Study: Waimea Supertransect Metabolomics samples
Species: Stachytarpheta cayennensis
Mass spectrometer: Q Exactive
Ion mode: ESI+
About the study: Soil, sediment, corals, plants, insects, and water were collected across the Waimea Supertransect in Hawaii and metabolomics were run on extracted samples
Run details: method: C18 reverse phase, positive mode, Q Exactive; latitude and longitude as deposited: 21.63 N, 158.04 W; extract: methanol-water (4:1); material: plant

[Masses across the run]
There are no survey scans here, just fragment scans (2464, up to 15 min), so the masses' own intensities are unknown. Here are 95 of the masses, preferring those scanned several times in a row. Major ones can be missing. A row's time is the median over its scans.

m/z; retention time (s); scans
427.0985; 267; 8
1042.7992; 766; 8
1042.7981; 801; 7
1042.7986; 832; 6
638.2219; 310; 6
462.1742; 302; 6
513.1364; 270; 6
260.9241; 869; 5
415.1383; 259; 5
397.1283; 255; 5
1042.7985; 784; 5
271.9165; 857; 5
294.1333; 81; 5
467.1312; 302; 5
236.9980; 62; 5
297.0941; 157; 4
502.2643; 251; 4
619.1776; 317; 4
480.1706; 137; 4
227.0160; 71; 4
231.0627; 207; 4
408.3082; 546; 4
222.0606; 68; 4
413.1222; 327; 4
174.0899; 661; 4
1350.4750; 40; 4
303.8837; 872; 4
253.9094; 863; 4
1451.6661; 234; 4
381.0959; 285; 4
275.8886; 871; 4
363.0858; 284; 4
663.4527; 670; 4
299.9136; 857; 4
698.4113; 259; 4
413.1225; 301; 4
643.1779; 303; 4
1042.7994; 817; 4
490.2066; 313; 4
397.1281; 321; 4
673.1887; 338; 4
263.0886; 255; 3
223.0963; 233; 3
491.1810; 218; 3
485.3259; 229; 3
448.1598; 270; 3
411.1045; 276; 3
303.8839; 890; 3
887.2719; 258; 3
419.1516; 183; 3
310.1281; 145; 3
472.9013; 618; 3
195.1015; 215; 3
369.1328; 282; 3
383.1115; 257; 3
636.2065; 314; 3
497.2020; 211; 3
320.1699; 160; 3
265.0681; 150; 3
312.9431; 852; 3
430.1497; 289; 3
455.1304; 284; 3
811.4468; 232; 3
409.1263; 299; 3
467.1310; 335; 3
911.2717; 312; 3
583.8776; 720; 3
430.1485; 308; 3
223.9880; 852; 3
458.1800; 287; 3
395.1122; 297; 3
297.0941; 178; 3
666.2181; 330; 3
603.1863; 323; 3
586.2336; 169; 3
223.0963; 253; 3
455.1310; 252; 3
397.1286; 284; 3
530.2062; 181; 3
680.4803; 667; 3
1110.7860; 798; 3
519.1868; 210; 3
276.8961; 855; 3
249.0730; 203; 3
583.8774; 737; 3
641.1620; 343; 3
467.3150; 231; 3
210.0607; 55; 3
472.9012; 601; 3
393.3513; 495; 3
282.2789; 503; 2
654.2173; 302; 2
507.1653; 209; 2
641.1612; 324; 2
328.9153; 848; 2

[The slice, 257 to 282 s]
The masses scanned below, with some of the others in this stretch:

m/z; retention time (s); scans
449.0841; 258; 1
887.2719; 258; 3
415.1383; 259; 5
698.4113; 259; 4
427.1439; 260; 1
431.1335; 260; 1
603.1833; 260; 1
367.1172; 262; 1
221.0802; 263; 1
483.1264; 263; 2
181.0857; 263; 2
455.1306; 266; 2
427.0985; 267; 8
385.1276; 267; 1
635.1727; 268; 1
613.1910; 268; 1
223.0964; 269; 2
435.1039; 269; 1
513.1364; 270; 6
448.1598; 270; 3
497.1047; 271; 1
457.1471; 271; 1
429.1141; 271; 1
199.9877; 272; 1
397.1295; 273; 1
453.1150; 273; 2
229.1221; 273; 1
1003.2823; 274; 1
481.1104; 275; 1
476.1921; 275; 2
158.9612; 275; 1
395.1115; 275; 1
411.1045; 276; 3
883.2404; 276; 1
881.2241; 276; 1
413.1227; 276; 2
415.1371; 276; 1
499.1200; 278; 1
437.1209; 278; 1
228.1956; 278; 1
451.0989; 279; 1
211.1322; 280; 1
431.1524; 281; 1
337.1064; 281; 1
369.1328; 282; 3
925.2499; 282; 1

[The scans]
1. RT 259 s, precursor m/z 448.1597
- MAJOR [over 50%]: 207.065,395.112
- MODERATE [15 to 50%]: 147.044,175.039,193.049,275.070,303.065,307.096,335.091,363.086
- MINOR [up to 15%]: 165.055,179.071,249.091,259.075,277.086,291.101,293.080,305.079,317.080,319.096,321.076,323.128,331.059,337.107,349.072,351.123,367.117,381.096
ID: Ion formula probably C22H26NO9+. This ion alone may not settle the call.
Fragment ions:
- 395.112 C22H19O7+ loss of 2 H2O + NH3
- 363.086 C21H15O6+
- 337.107 C20H17O5+
- 335.091 C20H15O5+
- 321.076 C19H13O5+
- 303.065 C19H11O4+
- 291.101 C19H15O3+
- 207.065 C11H11O4+
- 193.049 C10H9O4+
- 175.039 C10H7O3+
- 165.055 C9H9O3+
- 147.044 C9H7O2+

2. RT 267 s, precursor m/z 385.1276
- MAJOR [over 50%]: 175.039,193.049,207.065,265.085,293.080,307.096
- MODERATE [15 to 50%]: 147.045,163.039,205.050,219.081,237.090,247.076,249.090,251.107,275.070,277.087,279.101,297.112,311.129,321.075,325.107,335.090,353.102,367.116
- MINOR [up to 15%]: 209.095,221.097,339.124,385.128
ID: Likely formula C21H20O7 ([M+H]+, ion C21H21O7+).
Fragment ions:
- 385.128 C21H21O7+ (precursor)
- 353.102 C20H17O6+ loss of CH4O
- 339.124 C20H19O5+ loss of CH2O2
- 325.107 C19H17O5+ loss of C2H4O2
- 311.129 C19H19O4+ loss of C2H2O3
- 297.112 C18H17O4+ loss of C3H4O3
- 293.080 C18H13O4+ loss of C3H8O3
- 277.087 C18H13O3+
- 275.070 C18H11O3+
- 265.085 C17H13O3+
- 251.107 C17H15O2+
- 247.076 C17H11O2+
- 219.081 C16H11O+
- 207.065 C11H11O4+
- 205.050 C11H9O4+
- 193.049 C10H9O4+
- 175.039 C10H7O3+
- 163.039 C9H7O3+
- 147.045 C9H7O2+

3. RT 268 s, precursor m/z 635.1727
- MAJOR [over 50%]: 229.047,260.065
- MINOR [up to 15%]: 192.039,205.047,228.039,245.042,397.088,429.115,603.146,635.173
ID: Ion formula probably C31H32NaO13+.
Fragment ions:
- 635.173 C31H32NaO13+ (precursor)
- 603.146 C30H28NaO12+ loss of CH4O
- 429.115 C20H22NaO9+
- 260.065 C12H13NaO5+•
- 245.042 C11H10NaO5+
- 229.047 C11H10NaO4+

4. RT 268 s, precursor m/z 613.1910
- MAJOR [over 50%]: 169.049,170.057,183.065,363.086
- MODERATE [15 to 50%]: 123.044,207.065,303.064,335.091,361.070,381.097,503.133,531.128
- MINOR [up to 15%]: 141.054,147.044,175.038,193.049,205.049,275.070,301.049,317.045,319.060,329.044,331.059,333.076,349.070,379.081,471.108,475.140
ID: Likely formula C31H32O13 ([M+H]+, ion C31H33O13+).
Fragment ions:
- 531.128 C29H23O10+
- 503.133 C28H23O9+
- 475.140 C27H23O8+
- 381.097 C21H17O7+
- 379.081 C21H15O7+
- 349.070 C20H13O6+
- 335.091 C20H15O5+
- 333.076 C20H13O5+
- 319.060 C19H11O5+
- 275.070 C18H11O3+
- 207.065 C11H11O4+
- 205.049 C11H9O4+
- 193.049 C10H9O4+
- 183.065 C9H11O4+
- 175.038 C10H7O3+
- 170.057 C8H10O4+•
- 169.049 C8H9O4+
- 147.044 C9H7O2+
- 141.054 C7H9O3+
- 123.044 C7H7O2+

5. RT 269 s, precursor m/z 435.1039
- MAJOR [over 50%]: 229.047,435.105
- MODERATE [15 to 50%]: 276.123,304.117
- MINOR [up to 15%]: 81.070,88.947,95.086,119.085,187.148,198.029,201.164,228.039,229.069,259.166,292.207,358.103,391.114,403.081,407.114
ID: Ion formula probably C22H20NaO8+. A better scan would help confirm this.
Fragment ions:
- 435.105 C22H20NaO8+ (precursor)
- 403.081 C21H16NaO7+ loss of CH4O
- 229.047 C11H10NaO4+
- 95.086 C7H11+
- 81.070 C6H9+

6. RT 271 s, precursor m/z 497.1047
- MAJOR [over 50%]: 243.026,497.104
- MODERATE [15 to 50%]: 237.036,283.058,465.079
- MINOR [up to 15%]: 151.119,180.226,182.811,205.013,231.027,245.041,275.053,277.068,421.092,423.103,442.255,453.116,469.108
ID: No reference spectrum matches. No formula scored well. Neutral losses: CH4O to 465.079, CO2 to 453.116.

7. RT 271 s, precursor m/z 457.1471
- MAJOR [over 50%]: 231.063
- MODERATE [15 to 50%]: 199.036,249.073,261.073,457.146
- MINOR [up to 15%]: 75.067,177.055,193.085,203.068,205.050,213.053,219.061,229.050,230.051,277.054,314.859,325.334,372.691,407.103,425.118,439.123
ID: Likely formula C22H26O9 ([M+Na]+, ion C22H26NaO9+).
Fragment ions:
- 457.146 C22H26NaO9+ (precursor)
- 277.054 C8H14NaO9+
- 261.073 C12H14NaO5+
- 249.073 C11H14NaO5+
- 231.063 C11H12NaO4+
- 229.050 C13H9O4+
- 213.053 C11H10NaO3+
- 205.050 C11H9O4+
- 203.068 C10H12NaO3+
- 199.036 C10H8NaO3+
- 193.085 C9H14NaO3+
- 177.055 C10H9O3+

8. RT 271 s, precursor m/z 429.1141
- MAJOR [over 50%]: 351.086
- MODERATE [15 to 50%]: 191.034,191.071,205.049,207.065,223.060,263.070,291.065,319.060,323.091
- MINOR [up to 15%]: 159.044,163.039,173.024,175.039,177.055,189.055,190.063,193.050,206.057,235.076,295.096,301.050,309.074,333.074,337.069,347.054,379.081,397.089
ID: Reads as metal adduct ion.

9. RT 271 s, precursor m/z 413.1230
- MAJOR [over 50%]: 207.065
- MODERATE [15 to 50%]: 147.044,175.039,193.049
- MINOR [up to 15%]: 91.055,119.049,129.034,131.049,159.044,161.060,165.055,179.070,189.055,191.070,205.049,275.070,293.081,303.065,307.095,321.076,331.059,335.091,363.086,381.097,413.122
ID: Ion formula probably C22H21O8+.
Fragment ions:
- 413.122 C22H21O8+ (precursor)
- 363.086 C21H15O6+
- 303.065 C19H11O4+
- 207.065 C11H11O4+
- 193.049 C10H9O4+
- 191.070 C11H11O3+
- 189.055 C11H9O3+
- 179.070 C10H11O3+
- 175.039 C10H7O3+
- 165.055 C9H9O3+
- 161.060 C10H9O2+
- 159.044 C10H7O2+
- 147.044 C9H7O2+
- 131.049 C9H7O+
- 119.049 C8H7O+
- 91.055 C7H7+

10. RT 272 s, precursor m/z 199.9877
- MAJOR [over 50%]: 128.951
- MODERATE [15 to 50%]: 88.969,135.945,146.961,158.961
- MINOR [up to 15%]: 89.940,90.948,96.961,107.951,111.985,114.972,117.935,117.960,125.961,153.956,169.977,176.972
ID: Reads as inorganic or metal-containing ion.

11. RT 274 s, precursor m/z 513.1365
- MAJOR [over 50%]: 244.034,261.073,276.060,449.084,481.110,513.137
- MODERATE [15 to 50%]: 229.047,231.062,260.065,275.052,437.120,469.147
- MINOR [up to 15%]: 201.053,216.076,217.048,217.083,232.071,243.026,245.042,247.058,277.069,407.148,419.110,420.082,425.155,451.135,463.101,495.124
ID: Likely formula C24H26O11 ([M+Na]+, ion C24H26NaO11+).
Fragment ions:
- 513.137 C24H26NaO11+ (precursor)
- 481.110 C23H22NaO10+ loss of CH4O
- 469.147 C23H26NaO9+ loss of CO2
- 437.120 C22H22NaO8+ loss of C2H4O3
- 419.110 C22H20NaO7+ loss of C2H6O4
- 407.148 C22H24NaO6+
- 277.069 C12H14NaO6+
- 276.060 C12H13NaO6+•
- 275.052 C12H12NaO6+
- 261.073 C12H14NaO5+
- 260.065 C12H13NaO5+•
- 247.058 C11H12NaO5+
- 245.042 C11H10NaO5+
- 244.034 C11H9NaO5+•
- 243.026 C11H8NaO5+
- 231.062 C11H12NaO4+
- 229.047 C11H10NaO4+
- 217.083 C11H14NaO3+
- 217.048 C10H10NaO4+
- 201.053 C10H10NaO3+

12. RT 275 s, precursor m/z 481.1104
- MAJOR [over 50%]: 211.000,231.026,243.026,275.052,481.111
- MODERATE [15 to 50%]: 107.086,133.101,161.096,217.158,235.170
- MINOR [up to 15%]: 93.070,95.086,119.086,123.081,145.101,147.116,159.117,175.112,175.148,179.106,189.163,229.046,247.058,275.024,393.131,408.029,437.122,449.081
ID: Likely formula C23H22O10 ([M+Na]+, ion C23H22NaO10+). A better scan would help confirm this.
Fragment ions:
- 481.111 C23H22NaO10+ (precursor)
- 437.122 C22H22NaO8+ loss of CO2
- 393.131 C21H22NaO6+ loss of C2O4
- 275.052 C12H12NaO6+
- 247.058 C11H12NaO5+
- 243.026 C11H8NaO5+
- 231.026 C10H8NaO5+
- 179.106 C11H15O2+
- 175.112 C12H15O+
- 161.096 C11H13O+
- 159.117 C12H15+
- 147.116 C11H15+
- 145.101 C11H13+
- 133.101 C10H13+
- 123.081 C8H11O+
- 119.086 C9H11+
- 107.086 C8H11+
- 95.086 C7H11+
- 93.070 C7H9+

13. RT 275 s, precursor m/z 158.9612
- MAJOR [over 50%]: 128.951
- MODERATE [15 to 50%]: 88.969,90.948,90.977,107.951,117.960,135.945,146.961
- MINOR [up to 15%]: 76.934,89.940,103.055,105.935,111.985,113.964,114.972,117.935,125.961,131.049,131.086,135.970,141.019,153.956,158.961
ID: Reads as inorganic or metal-containing ion.

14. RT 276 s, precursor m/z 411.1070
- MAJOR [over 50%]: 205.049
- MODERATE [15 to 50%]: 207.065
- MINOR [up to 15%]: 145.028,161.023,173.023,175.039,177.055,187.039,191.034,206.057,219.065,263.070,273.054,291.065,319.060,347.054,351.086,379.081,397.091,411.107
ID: Ion formula probably C22H19O8+.
Fragment ions:
- 411.107 C22H19O8+ (precursor)
- 397.091 C21H17O8+ loss of CH2
- 351.086 C20H15O6+ loss of C2H4O2
- 291.065 C18H11O4+
- 263.070 C17H11O3+
- 219.065 C12H11O4+
- 207.065 C11H11O4+
- 205.049 C11H9O4+
- 191.034 C10H7O4+
- 187.039 C11H7O3+

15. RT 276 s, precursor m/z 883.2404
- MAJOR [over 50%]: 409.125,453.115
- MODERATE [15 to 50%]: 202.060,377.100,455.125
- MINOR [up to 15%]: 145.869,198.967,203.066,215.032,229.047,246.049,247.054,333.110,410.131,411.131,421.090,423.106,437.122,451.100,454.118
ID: Ion formula probably C44H44NaO18+.
Fragment ions:
- 453.115 C22H22NaO9+
- 451.100 C22H20NaO9+
- 423.106 C21H20NaO8+
- 421.090 C21H18NaO8+
- 409.125 C21H22NaO7+
- 377.100 C20H18NaO6+
- 229.047 C11H10NaO4+
- 215.032 C10H8NaO4+
- 202.060 C10H11NaO3+•

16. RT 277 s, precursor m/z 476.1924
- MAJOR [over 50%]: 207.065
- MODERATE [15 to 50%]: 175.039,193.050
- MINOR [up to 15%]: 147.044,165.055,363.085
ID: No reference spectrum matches. No formula scored well.

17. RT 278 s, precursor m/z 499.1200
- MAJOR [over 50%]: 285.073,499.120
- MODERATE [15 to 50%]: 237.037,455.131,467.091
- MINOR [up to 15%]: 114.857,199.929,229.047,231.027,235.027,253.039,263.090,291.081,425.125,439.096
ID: Likely formula C23H24O11 ([M+Na]+, ion C23H24NaO11+).
Fragment ions:
- 499.120 C23H24NaO11+ (precursor)
- 455.131 C22H24NaO9+ loss of CO2
- 425.125 C23H21O8+
- 285.073 C14H14NaO5+
- 263.090 C12H16NaO5+
- 237.037 C9H10NaO6+
- 231.027 C10H8NaO5+
- 229.047 C11H10NaO4+

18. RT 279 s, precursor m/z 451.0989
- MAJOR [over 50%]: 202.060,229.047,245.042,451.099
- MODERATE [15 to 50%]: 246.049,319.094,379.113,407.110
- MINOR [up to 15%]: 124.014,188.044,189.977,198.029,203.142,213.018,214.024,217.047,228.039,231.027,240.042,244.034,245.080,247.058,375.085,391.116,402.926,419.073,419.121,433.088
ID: Ion formula probably C22H20NaO9+. A better scan would help confirm this.
Fragment ions:
- 451.099 C22H20NaO9+ (precursor)
- 407.110 C21H20NaO7+ loss of CO2
- 375.085 C20H16NaO6+ loss of C2H4O3
- 319.094 C18H16NaO4+
- 247.058 C11H12NaO5+
- 245.080 C12H14NaO4+
- 245.042 C11H10NaO5+
- 231.027 C10H8NaO5+
- 229.047 C11H10NaO4+
- 228.039 C11H9NaO4+•
- 217.047 C10H10NaO4+
- 214.024 C10H7NaO4+•
- 202.060 C10H11NaO3+•

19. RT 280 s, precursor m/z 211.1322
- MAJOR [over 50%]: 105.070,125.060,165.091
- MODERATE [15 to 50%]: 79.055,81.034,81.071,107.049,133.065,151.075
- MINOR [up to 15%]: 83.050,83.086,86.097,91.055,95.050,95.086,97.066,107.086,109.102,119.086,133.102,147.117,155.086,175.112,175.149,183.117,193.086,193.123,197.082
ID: Likely formula C12H18O3 ([M+H]+, ion C12H19O3+).
Chance of each structure for C12H18O3 [M+H]+:
- 0.20 Jasmonic acid, CCC=CCC1C(=O)CCC1CC(=O)O
- 0.03 hex-4-enoyl hex-4-enoate, CC=CCCC(=O)OC(=O)CCC=CC
- 0.77 something else
Fragment ions:
- 193.123 C12H17O2+ loss of H2O
- 175.112 C12H15O+ loss of 2 H2O
- 165.091 C10H13O2+ loss of C2H6O
- 151.075 C9H11O2+ loss of C3H8O
- 147.117 C11H15+ loss of CH2O2 + H2O
- 133.102 C10H13+ loss of C2H6O3
- 133.065 C9H9O+
- 125.060 C7H9O2+ loss of C5H10O
- 119.086 C9H11+ loss of C3H8O3
- 109.102 C8H13+
- 107.086 C8H11+
- 107.049 C7H7O+
- 105.070 C8H9+
- 97.066 C6H9O+
- 95.086 C7H11+
- 95.050 C6H7O+
- 91.055 C7H7+
- 83.086 C6H11+
- 83.050 C5H7O+
- 81.071 C6H9+
- 81.034 C5H5O+
- 79.055 C6H7+

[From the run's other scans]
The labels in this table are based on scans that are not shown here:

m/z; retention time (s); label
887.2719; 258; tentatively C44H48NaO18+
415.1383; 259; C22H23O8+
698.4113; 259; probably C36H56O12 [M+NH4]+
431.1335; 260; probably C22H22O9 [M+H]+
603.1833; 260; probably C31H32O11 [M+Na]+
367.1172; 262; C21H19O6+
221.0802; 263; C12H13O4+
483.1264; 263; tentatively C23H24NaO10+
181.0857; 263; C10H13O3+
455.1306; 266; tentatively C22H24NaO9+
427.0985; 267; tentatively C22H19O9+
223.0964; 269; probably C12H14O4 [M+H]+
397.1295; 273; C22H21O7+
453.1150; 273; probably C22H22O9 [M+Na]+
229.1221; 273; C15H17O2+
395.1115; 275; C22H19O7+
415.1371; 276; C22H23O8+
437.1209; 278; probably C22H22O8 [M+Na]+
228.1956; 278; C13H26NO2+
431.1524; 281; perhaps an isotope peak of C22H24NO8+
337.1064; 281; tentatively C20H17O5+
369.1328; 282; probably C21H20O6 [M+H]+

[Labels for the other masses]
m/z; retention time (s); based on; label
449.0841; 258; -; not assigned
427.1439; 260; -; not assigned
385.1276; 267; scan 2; probably C21H20O7 [M+H]+
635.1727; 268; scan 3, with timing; probably [M+Na]+ of the molecule that gives 613.1910 (C31H32O13)
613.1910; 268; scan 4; probably C31H32O13 [M+H]+
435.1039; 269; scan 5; tentatively C22H20NaO8+
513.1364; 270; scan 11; probably C24H26O11 [M+Na]+
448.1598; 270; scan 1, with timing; probably [M+NH4]+ of the molecule that gives 453.1150 (C22H22O9)
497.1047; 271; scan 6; not assigned
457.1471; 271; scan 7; probably C22H26O9 [M+Na]+
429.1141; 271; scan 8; probably a metal adduct ion
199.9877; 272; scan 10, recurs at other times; probably an inorganic or metal-containing ion (perhaps background, or a peak's tail)
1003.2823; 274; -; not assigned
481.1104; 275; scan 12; probably C23H22O10 [M+Na]+
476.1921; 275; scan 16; not assigned
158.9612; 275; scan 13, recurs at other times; probably an inorganic or metal-containing ion (perhaps background, or a peak's tail)
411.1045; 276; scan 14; tentatively C22H19O8+
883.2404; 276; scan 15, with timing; probably [2M+Na]+ of the molecule that gives 453.1150 (C22H22O9)
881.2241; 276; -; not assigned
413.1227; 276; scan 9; tentatively C22H21O8+
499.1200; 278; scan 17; probably C23H24O11 [M+Na]+
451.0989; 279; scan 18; tentatively C22H20NaO9+
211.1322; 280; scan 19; probably C12H18O3 [M+H]+
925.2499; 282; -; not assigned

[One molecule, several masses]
- At 268 s, 2 masses probably come from one molecule, C31H32O13: 613.1910 [M+H]+ and 635.1727 [M+Na]+.
- At 273 s, 3 masses probably come from one molecule, C22H22O9: 453.1150 [M+Na]+, 448.1598 [M+NH4]+ and 883.2404 [2M+Na]+.